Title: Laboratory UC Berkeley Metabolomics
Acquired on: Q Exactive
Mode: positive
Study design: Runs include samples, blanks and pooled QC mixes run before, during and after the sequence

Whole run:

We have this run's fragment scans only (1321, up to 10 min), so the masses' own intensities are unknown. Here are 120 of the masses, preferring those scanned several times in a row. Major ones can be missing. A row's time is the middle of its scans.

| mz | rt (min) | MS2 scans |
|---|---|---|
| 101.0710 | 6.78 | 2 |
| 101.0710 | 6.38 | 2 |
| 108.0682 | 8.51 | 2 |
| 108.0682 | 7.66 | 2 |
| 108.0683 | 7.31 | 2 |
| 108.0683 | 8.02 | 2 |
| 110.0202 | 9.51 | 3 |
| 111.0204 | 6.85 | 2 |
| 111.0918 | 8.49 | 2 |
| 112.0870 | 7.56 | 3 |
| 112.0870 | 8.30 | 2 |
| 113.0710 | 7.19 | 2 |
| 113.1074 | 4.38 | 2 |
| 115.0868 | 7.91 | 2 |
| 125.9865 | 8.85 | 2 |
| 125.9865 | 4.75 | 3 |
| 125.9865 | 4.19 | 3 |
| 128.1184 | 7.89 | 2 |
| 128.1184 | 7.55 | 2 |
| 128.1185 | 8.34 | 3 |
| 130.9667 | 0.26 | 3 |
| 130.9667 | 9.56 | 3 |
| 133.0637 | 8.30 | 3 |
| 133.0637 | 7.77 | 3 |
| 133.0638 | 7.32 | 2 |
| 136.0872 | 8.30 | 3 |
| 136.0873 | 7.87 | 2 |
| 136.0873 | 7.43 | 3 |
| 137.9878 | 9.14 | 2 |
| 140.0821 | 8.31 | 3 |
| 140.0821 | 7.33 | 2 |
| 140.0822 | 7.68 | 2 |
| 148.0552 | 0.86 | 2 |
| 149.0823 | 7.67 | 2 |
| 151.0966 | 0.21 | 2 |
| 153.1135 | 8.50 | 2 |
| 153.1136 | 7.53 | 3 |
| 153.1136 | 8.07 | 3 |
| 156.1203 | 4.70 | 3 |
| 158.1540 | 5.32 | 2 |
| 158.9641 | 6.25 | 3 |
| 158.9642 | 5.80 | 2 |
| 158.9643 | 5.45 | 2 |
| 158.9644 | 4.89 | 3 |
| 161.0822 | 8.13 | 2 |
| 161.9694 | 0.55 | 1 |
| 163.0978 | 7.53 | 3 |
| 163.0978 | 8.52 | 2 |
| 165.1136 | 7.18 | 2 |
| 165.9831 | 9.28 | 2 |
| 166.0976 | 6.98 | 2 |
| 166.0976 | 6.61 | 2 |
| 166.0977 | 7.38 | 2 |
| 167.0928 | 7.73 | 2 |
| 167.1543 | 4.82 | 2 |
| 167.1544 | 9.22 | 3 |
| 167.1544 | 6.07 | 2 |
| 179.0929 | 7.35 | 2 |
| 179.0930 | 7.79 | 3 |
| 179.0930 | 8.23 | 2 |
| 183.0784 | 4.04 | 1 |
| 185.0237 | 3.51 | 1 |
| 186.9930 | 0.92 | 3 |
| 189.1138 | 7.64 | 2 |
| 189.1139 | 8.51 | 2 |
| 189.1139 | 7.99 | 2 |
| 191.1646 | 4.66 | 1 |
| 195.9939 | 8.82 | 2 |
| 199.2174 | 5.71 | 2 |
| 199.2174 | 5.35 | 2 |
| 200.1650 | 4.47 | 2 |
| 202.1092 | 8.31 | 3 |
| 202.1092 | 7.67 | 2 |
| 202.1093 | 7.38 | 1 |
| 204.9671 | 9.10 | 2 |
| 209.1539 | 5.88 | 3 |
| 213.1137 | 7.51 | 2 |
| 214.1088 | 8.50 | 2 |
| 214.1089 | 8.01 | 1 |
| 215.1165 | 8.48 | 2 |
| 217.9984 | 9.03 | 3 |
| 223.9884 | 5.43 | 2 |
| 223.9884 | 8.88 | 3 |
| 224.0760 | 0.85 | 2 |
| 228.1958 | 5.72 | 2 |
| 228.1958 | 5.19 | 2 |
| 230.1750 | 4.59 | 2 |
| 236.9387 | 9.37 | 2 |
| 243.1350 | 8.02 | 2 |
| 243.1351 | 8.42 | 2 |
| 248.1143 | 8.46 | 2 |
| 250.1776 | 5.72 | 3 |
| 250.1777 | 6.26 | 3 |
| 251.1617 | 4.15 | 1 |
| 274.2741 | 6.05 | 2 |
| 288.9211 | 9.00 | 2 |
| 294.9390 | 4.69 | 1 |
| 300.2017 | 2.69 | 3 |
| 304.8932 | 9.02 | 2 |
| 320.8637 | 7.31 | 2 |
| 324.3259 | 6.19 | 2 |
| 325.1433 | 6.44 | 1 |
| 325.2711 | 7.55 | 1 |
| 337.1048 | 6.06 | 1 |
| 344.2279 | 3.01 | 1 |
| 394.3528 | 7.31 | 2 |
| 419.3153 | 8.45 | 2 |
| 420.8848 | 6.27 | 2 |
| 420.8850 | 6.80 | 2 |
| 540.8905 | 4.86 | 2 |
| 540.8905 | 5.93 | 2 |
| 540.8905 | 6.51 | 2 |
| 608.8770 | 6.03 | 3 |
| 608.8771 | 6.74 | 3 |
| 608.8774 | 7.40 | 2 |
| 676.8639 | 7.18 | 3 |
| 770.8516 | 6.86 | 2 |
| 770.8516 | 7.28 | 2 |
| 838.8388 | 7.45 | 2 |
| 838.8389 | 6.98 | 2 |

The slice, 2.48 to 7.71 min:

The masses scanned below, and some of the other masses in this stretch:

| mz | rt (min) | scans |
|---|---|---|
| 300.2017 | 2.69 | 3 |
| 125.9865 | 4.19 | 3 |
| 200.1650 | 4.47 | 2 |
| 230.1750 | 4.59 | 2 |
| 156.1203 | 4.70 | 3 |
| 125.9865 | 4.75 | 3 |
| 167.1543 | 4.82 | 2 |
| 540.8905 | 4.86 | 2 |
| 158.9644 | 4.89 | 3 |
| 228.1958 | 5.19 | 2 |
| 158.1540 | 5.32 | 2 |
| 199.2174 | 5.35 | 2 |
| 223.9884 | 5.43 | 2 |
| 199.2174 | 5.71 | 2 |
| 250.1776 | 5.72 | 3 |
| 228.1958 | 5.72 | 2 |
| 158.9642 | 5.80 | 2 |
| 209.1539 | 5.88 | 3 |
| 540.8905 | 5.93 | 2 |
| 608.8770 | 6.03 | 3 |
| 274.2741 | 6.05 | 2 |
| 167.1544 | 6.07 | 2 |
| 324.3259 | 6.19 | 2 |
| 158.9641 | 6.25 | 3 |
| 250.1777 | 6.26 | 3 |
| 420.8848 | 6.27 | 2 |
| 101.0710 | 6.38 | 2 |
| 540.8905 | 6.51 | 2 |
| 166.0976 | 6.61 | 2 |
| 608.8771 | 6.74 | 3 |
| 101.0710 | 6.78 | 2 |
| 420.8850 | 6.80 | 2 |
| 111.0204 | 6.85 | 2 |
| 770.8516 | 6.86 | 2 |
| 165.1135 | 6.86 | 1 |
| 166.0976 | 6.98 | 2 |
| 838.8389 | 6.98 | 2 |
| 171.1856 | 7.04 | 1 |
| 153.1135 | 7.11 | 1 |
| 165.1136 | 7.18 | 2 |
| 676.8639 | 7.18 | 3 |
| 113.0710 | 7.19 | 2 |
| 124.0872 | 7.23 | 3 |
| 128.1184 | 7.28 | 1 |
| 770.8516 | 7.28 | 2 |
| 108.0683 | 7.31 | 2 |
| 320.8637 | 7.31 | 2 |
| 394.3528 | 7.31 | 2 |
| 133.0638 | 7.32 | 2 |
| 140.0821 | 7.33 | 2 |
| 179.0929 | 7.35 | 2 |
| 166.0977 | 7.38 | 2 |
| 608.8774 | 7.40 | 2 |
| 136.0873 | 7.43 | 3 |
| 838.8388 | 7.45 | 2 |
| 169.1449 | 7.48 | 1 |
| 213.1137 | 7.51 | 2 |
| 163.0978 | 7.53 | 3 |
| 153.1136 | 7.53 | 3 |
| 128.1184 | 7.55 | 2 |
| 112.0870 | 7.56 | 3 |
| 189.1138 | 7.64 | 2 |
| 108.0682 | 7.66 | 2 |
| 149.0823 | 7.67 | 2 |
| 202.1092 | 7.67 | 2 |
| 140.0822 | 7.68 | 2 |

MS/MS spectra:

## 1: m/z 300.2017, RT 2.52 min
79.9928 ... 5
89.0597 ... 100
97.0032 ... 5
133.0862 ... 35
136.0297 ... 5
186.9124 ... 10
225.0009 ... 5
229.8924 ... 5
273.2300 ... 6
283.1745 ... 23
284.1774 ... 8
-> Best structure, with high confidence: Hexaethylene glycol, OCCOCCOCCOCCOCCOCCO (C12H26O7, [M+NH4]+). Confidence 0.93. Likely class: Organooxygen compounds.
Chance of each structure for C12H26O7 [M+NH4]+: Hexaethylene glycol, OCCOCCOCCOCCOCCOCCO: 0.93; other: 0.07
Assigned peaks: 283.1745: C12H27O7+ (loss of NH3); 133.0862: C6H13O3+ from *CCOCCOCCO; 89.0597: C4H9O2+ from *CCOCCO

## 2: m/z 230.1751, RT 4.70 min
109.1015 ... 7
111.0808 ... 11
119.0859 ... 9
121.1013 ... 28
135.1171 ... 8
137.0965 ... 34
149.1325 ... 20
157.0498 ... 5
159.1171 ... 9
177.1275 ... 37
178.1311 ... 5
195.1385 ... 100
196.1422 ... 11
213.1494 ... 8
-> Likely formula C12H20O3 ([M+NH4]+, ion C12H24NO3+). Confidence 0.96. Likely class: Lactones.
Assigned peaks: 213.1494: C12H21O3+ (loss of NH3); 195.1385: C12H19O2+ (loss of H2O + NH3); 177.1275: C12H17O+ (loss of 2 H2O + NH3); 159.1171: C12H15+; 149.1325: C11H17+; 137.0965: C9H13O+; 135.1171: C10H15+; 121.1013: C9H13+; 119.0859: C9H11+; 111.0808: C7H11O+; 109.1015: C8H13+

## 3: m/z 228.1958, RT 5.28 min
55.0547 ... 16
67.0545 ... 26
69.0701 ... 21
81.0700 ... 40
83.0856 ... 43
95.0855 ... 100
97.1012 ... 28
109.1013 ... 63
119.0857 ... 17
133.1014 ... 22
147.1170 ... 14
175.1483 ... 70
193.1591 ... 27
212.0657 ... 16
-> Composition C13H26NO2+; not identified further. Confidence 1.00. Likely class: Fatty Acyls.
Assigned peaks: 193.1591: C13H21O+ (loss of H2O + NH3); 175.1483: C13H19+ (loss of 2 H2O + NH3); 147.1170: C11H15+; 133.1014: C10H13+; 119.0857: C9H11+; 109.1013: C8H13+; 97.1012: C7H13+; 95.0855: C7H11+; 83.0856: C6H11+; 81.0700: C6H9+; 69.0701: C5H9+; 67.0545: C5H7+; 55.0547: C4H7+

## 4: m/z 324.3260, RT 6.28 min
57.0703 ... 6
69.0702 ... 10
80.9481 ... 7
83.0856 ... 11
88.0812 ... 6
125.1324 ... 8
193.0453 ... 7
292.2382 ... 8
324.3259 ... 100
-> Composition C21H42NO+; not identified further. Confidence 0.95.
Assigned peaks: 324.3259: precursor; 125.1324: C9H17+; 83.0856: C6H11+; 69.0702: C5H9+; 57.0703: C4H9+

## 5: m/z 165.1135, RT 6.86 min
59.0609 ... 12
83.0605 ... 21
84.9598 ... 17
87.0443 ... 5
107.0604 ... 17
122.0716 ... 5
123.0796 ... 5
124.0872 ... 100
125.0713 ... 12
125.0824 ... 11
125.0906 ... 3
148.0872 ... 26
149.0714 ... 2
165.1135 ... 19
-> Composition C8H13N4+; not identified further. Confidence 1.00.
Assigned peaks: 165.1135: precursor; 148.0872: C8H10N3+ (loss of NH3); 125.0824: C5H9N4+ (loss of C3H4); 124.0872: C6H10N3+ (loss of C2H3N); 122.0716: C6H8N3+ (loss of C2H5N); 107.0604: C6H7N2+ (loss of C2H6N2); 83.0605: C4H7N2+ (loss of C4H6N2); 59.0609: C2H7N2+

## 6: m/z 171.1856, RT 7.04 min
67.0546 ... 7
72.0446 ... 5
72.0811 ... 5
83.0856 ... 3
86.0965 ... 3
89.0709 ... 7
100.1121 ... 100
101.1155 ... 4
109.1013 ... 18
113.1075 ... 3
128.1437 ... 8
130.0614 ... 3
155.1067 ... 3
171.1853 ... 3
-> Likely formula C10H22N2 ([M+H]+, ion C10H23N2+). Confidence 0.90.
Assigned peaks: 171.1853: precursor; 128.1437: C8H18N+ (loss of C2H5N); 100.1121: C6H14N+ (loss of C4H9N); 72.0811: C4H10N+ (loss of C6H13N); 67.0546: C5H7+

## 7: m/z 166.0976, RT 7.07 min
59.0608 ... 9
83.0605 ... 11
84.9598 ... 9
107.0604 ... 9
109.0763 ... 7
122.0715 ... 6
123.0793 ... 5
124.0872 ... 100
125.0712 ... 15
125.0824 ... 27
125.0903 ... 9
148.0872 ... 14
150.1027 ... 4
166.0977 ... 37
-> Likely formula C8H11N3O ([M+H]+, ion C8H12N3O+). Confidence 0.89.
Chance of each structure for C8H11N3O [M+H]+: N-(2,5-dimethylpyrimidin-4-yl)acetamide, CC(=O)Nc1nc(C)ncc1C (in silico): 0.09; CC(=O)Nc1cnc(C)nc1C (in silico): 0.04; CC(=O)Nc1nc(C)cnc1C (in silico): 0.04; other: 0.83
Assigned peaks: 166.0977: precursor; 148.0872: C8H10N3+ (loss of H2O); 125.0712: C6H9N2O+ (loss of C2H3N); 124.0872: C6H10N3+ (loss of C2H2O); 122.0715: C6H8N3+ (loss of C2H4O); 109.0763: C6H9N2+ (loss of C2H3NO); 107.0604: C6H7N2+ (loss of C2H5NO); 83.0605: C4H7N2+ (loss of C4H5NO); 59.0608: C2H7N2+

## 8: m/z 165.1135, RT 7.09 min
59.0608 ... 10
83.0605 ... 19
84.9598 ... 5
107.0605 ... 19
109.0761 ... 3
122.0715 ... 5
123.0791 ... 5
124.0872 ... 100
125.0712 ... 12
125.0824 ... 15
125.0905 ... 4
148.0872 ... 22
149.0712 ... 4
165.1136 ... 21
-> Composition C8H13N4+; not identified further. Confidence 1.00.
Assigned peaks: 165.1136: precursor; 148.0872: C8H10N3+ (loss of NH3); 125.0824: C5H9N4+ (loss of C3H4); 124.0872: C6H10N3+ (loss of C2H3N); 122.0715: C6H8N3+ (loss of C2H5N); 107.0605: C6H7N2+ (loss of C2H6N2); 83.0605: C4H7N2+ (loss of C4H6N2); 59.0608: C2H7N2+

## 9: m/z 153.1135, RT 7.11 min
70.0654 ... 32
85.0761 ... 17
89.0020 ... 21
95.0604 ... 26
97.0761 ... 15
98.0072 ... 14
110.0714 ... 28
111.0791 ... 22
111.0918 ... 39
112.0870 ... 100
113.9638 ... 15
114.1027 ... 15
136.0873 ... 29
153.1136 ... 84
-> Composition C7H13N4+; not identified further. Confidence 1.00.
Assigned peaks: 153.1136: precursor; 136.0873: C7H10N3+ (loss of NH3); 114.1027: C5H12N3+ (loss of C2HN); 112.0870: C5H10N3+ (loss of C2H3N); 111.0918: C6H11N2+ (loss of CH2N2); 110.0714: C5H8N3+ (loss of C2H5N); 97.0761: C5H9N2+ (loss of C2H4N2); 95.0604: C5H7N2+ (loss of C2H6N2); 85.0761: C4H9N2+ (loss of C3H4N2); 70.0654: C4H8N+ (loss of C3H5N3)

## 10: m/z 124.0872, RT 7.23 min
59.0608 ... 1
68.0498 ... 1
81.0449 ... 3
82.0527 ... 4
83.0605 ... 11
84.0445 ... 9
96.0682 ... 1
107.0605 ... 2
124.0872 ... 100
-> Composition C6H10N3+; not identified further. Confidence 0.96.
Assigned peaks: 124.0872: precursor; 107.0605: C6H7N2+ (loss of NH3); 83.0605: C4H7N2+ (loss of C2H3N); 81.0449: C4H5N2+ (loss of C2H5N); 68.0498: C4H6N+ (loss of C2H4N2); 59.0608: C2H7N2+ (loss of C4H3N)

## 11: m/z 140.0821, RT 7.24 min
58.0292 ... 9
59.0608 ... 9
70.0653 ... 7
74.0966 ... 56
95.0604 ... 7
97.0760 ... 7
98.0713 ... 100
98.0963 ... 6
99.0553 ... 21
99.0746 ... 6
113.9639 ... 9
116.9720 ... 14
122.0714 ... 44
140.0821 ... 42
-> Likely formula C6H9N3O ([M+H]+, ion C6H10N3O+). Confidence 0.91.
Assigned peaks: 140.0821: precursor; 122.0714: C6H8N3+ (loss of H2O); 99.0553: C4H7N2O+ (loss of C2H3N); 98.0713: C4H8N3+ (loss of C2H2O); 97.0760: C5H9N2+ (loss of HNCO); 95.0604: C5H7N2+ (loss of CH3NO); 70.0653: C4H8N+ (loss of C2H2N2O); 59.0608: C2H7N2+ (loss of C4H3NO); 58.0292: C2H4NO+ (loss of C4H6N2)

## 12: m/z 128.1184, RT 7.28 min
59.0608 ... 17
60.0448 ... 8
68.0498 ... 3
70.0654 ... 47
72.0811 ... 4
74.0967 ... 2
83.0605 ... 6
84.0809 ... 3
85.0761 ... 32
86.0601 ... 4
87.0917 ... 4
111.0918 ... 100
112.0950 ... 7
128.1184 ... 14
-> Composition C6H14N3+; not identified further. Confidence 1.00.
Chance of each structure for C6H13N3 [M+H]+: 2-(2-methyl-4,5-dihydroimidazol-1-yl)ethanamine, CC1=NCCN1CCN: 0.10; other: 0.90
Assigned peaks: 128.1184: precursor; 111.0918: C6H11N2+ (loss of NH3); 85.0761: C4H9N2+ (loss of C2H5N); 83.0605: C4H7N2+ (loss of C2H7N); 72.0811: C4H10N+ (loss of C2H4N2); 70.0654: C4H8N+ (loss of C2H6N2); 59.0608: C2H7N2+ (loss of C4H7N)

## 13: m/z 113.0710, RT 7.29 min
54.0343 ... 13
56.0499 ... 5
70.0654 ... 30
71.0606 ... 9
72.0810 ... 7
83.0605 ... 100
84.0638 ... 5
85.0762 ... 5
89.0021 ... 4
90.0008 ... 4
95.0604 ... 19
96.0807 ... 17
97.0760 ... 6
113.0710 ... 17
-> Likely formula C5H8N2O ([M+H]+, ion C5H9N2O+). Confidence 0.77.
Assigned peaks: 113.0710: precursor; 95.0604: C5H7N2+ (loss of H2O); 85.0762: C4H9N2+ (loss of CO); 83.0605: C4H7N2+ (loss of CH2O); 71.0606: C3H7N2+ (loss of C2H2O); 70.0654: C4H8N+ (loss of HNCO); 56.0499: C3H6N+ (loss of C2H3NO); 54.0343: C3H4N+ (loss of C2H5NO)

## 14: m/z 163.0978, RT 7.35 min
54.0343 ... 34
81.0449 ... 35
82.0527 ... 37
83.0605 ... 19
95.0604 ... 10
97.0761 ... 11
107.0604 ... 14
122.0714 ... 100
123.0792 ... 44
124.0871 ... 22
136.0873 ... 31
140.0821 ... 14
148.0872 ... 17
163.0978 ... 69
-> Composition C8H11N4+; not identified further. Confidence 1.00.
Assigned peaks: 163.0978: precursor; 136.0873: C7H10N3+ (loss of HCN); 124.0871: C6H10N3+ (loss of C2HN); 123.0792: C6H9N3+•; 122.0714: C6H8N3+ (loss of C2H3N); 107.0604: C6H7N2+ (loss of C2H4N2); 97.0761: C5H9N2+ (loss of C3H2N2); 95.0604: C5H7N2+ (loss of C3H4N2); 83.0605: C4H7N2+ (loss of C4H4N2); 81.0449: C4H5N2+ (loss of C4H6N2); 54.0343: C3H4N+

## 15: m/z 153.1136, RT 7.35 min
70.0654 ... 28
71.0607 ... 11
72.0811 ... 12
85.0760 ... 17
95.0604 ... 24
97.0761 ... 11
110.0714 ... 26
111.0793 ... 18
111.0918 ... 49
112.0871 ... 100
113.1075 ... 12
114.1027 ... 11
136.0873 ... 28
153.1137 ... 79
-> Composition C7H13N4+; not identified further. Confidence 1.00.
Assigned peaks: 153.1137: precursor; 136.0873: C7H10N3+ (loss of NH3); 114.1027: C5H12N3+ (loss of C2HN); 113.1075: C6H13N2+ (loss of CN2); 112.0871: C5H10N3+ (loss of C2H3N); 111.0918: C6H11N2+ (loss of CH2N2); 110.0714: C5H8N3+ (loss of C2H5N); 97.0761: C5H9N2+ (loss of C2H4N2); 95.0604: C5H7N2+ (loss of C2H6N2); 85.0760: C4H9N2+ (loss of C3H4N2); 72.0811: C4H10N+ (loss of C3H3N3); 71.0607: C3H7N2+ (loss of C4H6N2); 70.0654: C4H8N+ (loss of C3H5N3)

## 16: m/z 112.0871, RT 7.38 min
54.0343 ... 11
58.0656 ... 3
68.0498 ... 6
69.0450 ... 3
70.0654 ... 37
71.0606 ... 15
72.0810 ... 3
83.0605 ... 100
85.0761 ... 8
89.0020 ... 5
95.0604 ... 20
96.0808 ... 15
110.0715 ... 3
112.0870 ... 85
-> Composition C5H10N3+; not identified further. Confidence 1.00.
Assigned peaks: 112.0870: precursor; 95.0604: C5H7N2+ (loss of NH3); 85.0761: C4H9N2+ (loss of HCN); 83.0605: C4H7N2+ (loss of CH3N); 71.0606: C3H7N2+ (loss of C2H3N); 70.0654: C4H8N+ (loss of CH2N2); 68.0498: C4H6N+ (loss of CH4N2); 54.0343: C3H4N+ (loss of C2H6N2)

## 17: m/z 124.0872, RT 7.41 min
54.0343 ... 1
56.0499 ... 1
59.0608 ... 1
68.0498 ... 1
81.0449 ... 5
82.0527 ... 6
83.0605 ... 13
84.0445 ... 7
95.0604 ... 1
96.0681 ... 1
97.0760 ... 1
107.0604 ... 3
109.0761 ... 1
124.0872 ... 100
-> Composition C6H10N3+; not identified further. Confidence 1.00.
Assigned peaks: 124.0872: precursor; 107.0604: C6H7N2+ (loss of NH3); 97.0760: C5H9N2+ (loss of HCN); 95.0604: C5H7N2+ (loss of CH3N); 83.0605: C4H7N2+ (loss of C2H3N); 81.0449: C4H5N2+ (loss of C2H5N); 68.0498: C4H6N+ (loss of C2H4N2); 59.0608: C2H7N2+ (loss of C4H3N); 56.0499: C3H6N+ (loss of C3H4N2); 54.0343: C3H4N+ (loss of C3H6N2)

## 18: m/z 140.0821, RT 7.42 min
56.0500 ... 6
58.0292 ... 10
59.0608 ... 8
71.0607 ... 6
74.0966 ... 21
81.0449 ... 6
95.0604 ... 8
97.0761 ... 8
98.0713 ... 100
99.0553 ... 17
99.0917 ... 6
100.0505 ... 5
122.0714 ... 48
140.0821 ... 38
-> Likely formula C6H9N3O ([M+H]+, ion C6H10N3O+). Confidence 0.95. Likely class: Organonitrogen compounds.
Assigned peaks: 140.0821: precursor; 122.0714: C6H8N3+ (loss of H2O); 100.0505: C3H6N3O+ (loss of C3H4); 99.0553: C4H7N2O+ (loss of C2H3N); 98.0713: C4H8N3+ (loss of C2H2O); 97.0761: C5H9N2+ (loss of HNCO); 95.0604: C5H7N2+ (loss of CH3NO); 81.0449: C4H5N2+ (loss of C2H5NO); 71.0607: C3H7N2+ (loss of C3H3NO); 59.0608: C2H7N2+ (loss of C4H3NO); 58.0292: C2H4NO+ (loss of C4H6N2); 56.0500: C3H6N+ (loss of C3H4N2O)

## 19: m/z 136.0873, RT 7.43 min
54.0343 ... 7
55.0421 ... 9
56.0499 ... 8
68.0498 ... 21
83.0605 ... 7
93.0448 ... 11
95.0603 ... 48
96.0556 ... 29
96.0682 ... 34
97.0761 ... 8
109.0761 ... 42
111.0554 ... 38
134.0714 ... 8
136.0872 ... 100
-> Composition C7H10N3+; not identified further. Confidence 0.94.
Assigned peaks: 136.0872: precursor; 109.0761: C6H9N2+ (loss of HCN); 97.0761: C5H9N2+ (loss of C2HN); 96.0556: C4H6N3+ (loss of C3H4); 95.0603: C5H7N2+ (loss of C2H3N); 93.0448: C5H5N2+ (loss of C2H5N); 83.0605: C4H7N2+ (loss of C3H3N); 68.0498: C4H6N+ (loss of C3H4N2); 56.0499: C3H6N+ (loss of C4H4N2); 54.0343: C3H4N+ (loss of C4H6N2)

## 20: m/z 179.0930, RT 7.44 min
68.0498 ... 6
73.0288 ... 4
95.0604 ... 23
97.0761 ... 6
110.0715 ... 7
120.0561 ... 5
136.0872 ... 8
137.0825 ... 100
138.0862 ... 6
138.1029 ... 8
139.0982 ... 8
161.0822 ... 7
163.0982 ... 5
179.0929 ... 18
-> Composition C8H11N4O+; not identified further. Confidence 0.96.
Assigned peaks: 179.0929: precursor; 161.0822: C8H9N4+ (loss of H2O); 137.0825: C6H9N4+ (loss of C2H2O); 136.0872: C7H10N3+ (loss of HNCO); 120.0561: C6H6N3+ (loss of C2H5NO); 110.0715: C5H8N3+ (loss of C3H3NO); 97.0761: C5H9N2+ (loss of C3H2N2O); 95.0604: C5H7N2+ (loss of C3H4N2O); 68.0498: C4H6N+

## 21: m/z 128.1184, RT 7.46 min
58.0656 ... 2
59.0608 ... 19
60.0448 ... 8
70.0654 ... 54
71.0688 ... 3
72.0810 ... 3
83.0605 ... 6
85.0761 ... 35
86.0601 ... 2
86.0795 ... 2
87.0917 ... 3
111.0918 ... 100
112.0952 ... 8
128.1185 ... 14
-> Composition C6H14N3+; not identified further. Confidence 1.00.
Chance of each structure for C6H13N3 [M+H]+: 2-(2-methyl-4,5-dihydroimidazol-1-yl)ethanamine, CC1=NCCN1CCN: 0.10; other: 0.90
Assigned peaks: 128.1185: precursor; 111.0918: C6H11N2+ (loss of NH3); 85.0761: C4H9N2+ (loss of C2H5N); 83.0605: C4H7N2+ (loss of C2H7N); 70.0654: C4H8N+ (loss of C2H6N2); 59.0608: C2H7N2+ (loss of C4H7N)

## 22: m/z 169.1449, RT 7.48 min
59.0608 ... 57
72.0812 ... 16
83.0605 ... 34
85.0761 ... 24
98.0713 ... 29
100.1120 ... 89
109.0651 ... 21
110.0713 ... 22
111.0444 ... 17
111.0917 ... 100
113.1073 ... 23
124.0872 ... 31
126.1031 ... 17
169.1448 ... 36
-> Likely formula C8H16N4 ([M+H]+, ion C8H17N4+). Confidence 0.81.
Assigned peaks: 169.1448: precursor; 126.1031: C6H12N3+ (loss of C2H5N); 124.0872: C6H10N3+ (loss of C2H7N); 113.1073: C6H13N2+ (loss of C2H4N2); 111.0917: C6H11N2+ (loss of C2H6N2); 110.0713: C5H8N3+ (loss of C3H9N); 100.1120: C6H14N+ (loss of C2H3N3); 98.0713: C4H8N3+ (loss of C4H9N); 85.0761: C4H9N2+ (loss of C4H8N2); 83.0605: C4H7N2+ (loss of C4H10N2); 72.0812: C4H10N+ (loss of C4H7N3); 59.0608: C2H7N2+

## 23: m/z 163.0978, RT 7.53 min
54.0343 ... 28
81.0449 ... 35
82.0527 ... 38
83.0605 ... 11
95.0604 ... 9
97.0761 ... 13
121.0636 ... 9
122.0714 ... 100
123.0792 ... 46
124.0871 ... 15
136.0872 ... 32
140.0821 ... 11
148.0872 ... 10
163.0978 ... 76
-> Composition C8H11N4+; not identified further. Confidence 1.00.
Assigned peaks: 163.0978: precursor; 136.0872: C7H10N3+ (loss of HCN); 124.0871: C6H10N3+ (loss of C2HN); 123.0792: C6H9N3+•; 122.0714: C6H8N3+ (loss of C2H3N); 97.0761: C5H9N2+ (loss of C3H2N2); 95.0604: C5H7N2+ (loss of C3H4N2); 83.0605: C4H7N2+ (loss of C4H4N2); 81.0449: C4H5N2+ (loss of C4H6N2); 54.0343: C3H4N+

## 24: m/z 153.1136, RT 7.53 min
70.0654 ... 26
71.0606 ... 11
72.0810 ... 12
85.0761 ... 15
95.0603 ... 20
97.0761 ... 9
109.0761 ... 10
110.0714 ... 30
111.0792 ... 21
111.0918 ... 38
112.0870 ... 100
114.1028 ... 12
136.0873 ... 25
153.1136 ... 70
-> Composition C7H13N4+; not identified further. Confidence 1.00.
Assigned peaks: 153.1136: precursor; 136.0873: C7H10N3+ (loss of NH3); 114.1028: C5H12N3+ (loss of C2HN); 112.0870: C5H10N3+ (loss of C2H3N); 111.0918: C6H11N2+ (loss of CH2N2); 110.0714: C5H8N3+ (loss of C2H5N); 109.0761: C6H9N2+ (loss of CH4N2); 97.0761: C5H9N2+ (loss of C2H4N2); 95.0603: C5H7N2+ (loss of C2H6N2); 85.0761: C4H9N2+ (loss of C3H4N2); 72.0810: C4H10N+ (loss of C3H3N3); 71.0606: C3H7N2+ (loss of C4H6N2); 70.0654: C4H8N+ (loss of C3H5N3)

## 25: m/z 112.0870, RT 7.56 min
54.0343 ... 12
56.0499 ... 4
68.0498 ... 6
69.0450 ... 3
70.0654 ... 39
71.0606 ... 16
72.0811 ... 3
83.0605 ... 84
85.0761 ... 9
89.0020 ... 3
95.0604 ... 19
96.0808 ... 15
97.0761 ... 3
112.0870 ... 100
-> Composition C5H10N3+; not identified further. Confidence 1.00.
Assigned peaks: 112.0870: precursor; 95.0604: C5H7N2+ (loss of NH3); 85.0761: C4H9N2+ (loss of HCN); 83.0605: C4H7N2+ (loss of CH3N); 71.0606: C3H7N2+ (loss of C2H3N); 70.0654: C4H8N+ (loss of CH2N2); 68.0498: C4H6N+ (loss of CH4N2); 56.0499: C3H6N+ (loss of C2H4N2); 54.0343: C3H4N+ (loss of C2H6N2)

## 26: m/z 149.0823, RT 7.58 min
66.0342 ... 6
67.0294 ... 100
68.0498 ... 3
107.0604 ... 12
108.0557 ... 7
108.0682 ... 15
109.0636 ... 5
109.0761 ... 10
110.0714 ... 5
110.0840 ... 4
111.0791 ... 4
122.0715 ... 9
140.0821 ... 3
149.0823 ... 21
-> Composition C7H9N4+; not identified further. Confidence 1.00.
Assigned peaks: 149.0823: precursor; 122.0715: C6H8N3+ (loss of HCN); 110.0714: C5H8N3+ (loss of C2HN); 109.0761: C6H9N2+ (loss of CN2); 108.0682: C6H8N2+•; 108.0557: C5H6N3+ (loss of C2H3N); 107.0604: C6H7N2+ (loss of CH2N2); 67.0294: C3H3N2+ (loss of C4H6N2); 66.0342: C4H4N+ (loss of C3H5N3)

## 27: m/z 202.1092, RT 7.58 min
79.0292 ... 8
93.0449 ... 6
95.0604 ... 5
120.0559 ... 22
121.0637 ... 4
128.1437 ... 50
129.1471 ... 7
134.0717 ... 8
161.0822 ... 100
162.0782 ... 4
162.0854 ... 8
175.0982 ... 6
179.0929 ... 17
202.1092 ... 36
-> Composition C10H12N5+; not identified further. Confidence 0.98.
Assigned peaks: 202.1092: precursor; 175.0982: C9H11N4+ (loss of HCN); 162.0782: C7H8N5+ (loss of C3H4); 161.0822: C8H9N4+ (loss of C2H3N); 134.0717: C7H8N3+ (loss of C3H4N2); 120.0559: C6H6N3+ (loss of C4H6N2); 95.0604: C5H7N2+; 93.0449: C5H5N2+; 79.0292: C4H3N2+

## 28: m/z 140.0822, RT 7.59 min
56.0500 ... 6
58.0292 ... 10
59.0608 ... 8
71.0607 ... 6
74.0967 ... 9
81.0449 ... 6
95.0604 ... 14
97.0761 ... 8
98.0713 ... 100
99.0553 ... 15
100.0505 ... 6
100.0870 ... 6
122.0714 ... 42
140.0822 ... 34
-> Likely formula C6H9N3O ([M+H]+, ion C6H10N3O+). Confidence 0.95. Likely class: Organonitrogen compounds.
Assigned peaks: 140.0822: precursor; 122.0714: C6H8N3+ (loss of H2O); 100.0505: C3H6N3O+ (loss of C3H4); 99.0553: C4H7N2O+ (loss of C2H3N); 98.0713: C4H8N3+ (loss of C2H2O); 97.0761: C5H9N2+ (loss of HNCO); 95.0604: C5H7N2+ (loss of CH3NO); 81.0449: C4H5N2+ (loss of C2H5NO); 71.0607: C3H7N2+ (loss of C3H3NO); 59.0608: C2H7N2+ (loss of C4H3NO); 58.0292: C2H4NO+ (loss of C4H6N2); 56.0500: C3H6N+ (loss of C3H4N2O)

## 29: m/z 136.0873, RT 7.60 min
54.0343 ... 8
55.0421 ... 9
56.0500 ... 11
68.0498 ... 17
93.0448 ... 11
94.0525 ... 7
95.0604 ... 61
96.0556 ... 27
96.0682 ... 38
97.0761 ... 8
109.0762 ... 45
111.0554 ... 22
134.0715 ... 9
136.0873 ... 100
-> Composition C7H10N3+; not identified further. Confidence 0.94.
Assigned peaks: 136.0873: precursor; 109.0762: C6H9N2+ (loss of HCN); 97.0761: C5H9N2+ (loss of C2HN); 96.0556: C4H6N3+ (loss of C3H4); 95.0604: C5H7N2+ (loss of C2H3N); 94.0525: C5H6N2+•; 93.0448: C5H5N2+ (loss of C2H5N); 68.0498: C4H6N+ (loss of C3H4N2); 56.0500: C3H6N+ (loss of C4H4N2); 54.0343: C3H4N+ (loss of C4H6N2)

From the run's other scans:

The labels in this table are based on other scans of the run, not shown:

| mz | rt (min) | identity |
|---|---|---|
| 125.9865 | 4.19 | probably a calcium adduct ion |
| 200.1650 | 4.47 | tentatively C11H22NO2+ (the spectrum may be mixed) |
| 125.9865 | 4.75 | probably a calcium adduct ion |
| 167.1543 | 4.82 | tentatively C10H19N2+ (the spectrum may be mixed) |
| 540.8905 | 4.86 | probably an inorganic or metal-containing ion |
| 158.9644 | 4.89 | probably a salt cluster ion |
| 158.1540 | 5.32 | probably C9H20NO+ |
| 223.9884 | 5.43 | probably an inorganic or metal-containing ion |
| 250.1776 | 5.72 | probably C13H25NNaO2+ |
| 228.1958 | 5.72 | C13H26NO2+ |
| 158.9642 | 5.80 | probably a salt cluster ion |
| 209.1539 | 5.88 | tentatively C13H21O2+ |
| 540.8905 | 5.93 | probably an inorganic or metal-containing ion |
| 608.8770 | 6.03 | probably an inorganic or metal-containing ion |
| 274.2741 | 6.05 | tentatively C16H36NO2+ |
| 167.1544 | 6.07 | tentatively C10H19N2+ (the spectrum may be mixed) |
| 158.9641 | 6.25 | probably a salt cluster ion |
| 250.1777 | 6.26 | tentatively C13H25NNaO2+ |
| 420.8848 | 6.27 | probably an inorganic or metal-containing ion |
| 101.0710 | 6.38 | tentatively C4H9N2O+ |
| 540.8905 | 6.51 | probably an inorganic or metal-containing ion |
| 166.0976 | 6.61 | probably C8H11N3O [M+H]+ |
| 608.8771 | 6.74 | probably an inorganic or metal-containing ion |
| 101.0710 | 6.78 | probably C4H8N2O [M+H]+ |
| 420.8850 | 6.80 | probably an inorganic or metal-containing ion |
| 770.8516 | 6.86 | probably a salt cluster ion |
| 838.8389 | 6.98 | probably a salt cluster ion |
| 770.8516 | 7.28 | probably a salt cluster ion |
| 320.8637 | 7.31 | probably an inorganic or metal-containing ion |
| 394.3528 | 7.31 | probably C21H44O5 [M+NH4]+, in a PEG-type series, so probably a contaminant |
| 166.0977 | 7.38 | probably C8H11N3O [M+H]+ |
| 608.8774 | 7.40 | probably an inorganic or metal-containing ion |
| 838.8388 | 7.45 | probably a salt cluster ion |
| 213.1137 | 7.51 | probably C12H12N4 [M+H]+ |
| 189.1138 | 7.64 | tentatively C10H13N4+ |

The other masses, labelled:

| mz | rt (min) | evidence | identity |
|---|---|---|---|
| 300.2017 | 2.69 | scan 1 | Hexaethylene glycol, C12H26O7 [M+NH4]+, usually a lab contaminant |
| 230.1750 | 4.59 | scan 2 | probably C12H20O3 [M+NH4]+ |
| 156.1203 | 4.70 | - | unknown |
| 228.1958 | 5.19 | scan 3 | C13H26NO2+ |
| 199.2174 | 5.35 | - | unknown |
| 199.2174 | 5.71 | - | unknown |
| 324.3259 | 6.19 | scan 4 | C21H42NO+ |
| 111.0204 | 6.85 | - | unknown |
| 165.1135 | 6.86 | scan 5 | C8H13N4+ |
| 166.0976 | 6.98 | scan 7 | probably C8H11N3O [M+H]+ |
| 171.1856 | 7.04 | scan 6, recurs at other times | probably C10H22N2 [M+H]+ (perhaps background, or a peak's tail) |
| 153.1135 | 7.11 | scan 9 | C7H13N4+ |
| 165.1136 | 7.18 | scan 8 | C8H13N4+ |
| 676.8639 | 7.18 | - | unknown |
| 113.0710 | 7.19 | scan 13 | probably C5H8N2O [M+H]+ |
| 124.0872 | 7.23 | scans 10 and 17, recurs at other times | C6H10N3+ (perhaps background, or a peak's tail) |
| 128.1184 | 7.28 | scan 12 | C6H14N3+ |
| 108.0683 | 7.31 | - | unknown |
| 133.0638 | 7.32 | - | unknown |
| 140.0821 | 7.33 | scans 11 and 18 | probably C6H9N3O [M+H]+ |
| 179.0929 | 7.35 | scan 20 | C8H11N4O+ |
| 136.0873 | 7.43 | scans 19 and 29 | C7H10N3+ |
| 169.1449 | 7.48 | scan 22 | probably C8H16N4 [M+H]+ |
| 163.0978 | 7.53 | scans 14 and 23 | C8H11N4+ |
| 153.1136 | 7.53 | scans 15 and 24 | C7H13N4+ |
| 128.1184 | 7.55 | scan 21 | C6H14N3+ |
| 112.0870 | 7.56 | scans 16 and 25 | C5H10N3+ |
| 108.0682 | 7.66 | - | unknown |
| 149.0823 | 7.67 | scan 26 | C7H9N4+ |
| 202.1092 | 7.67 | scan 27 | C10H12N5+ |
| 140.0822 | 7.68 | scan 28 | probably C6H9N3O [M+H]+ |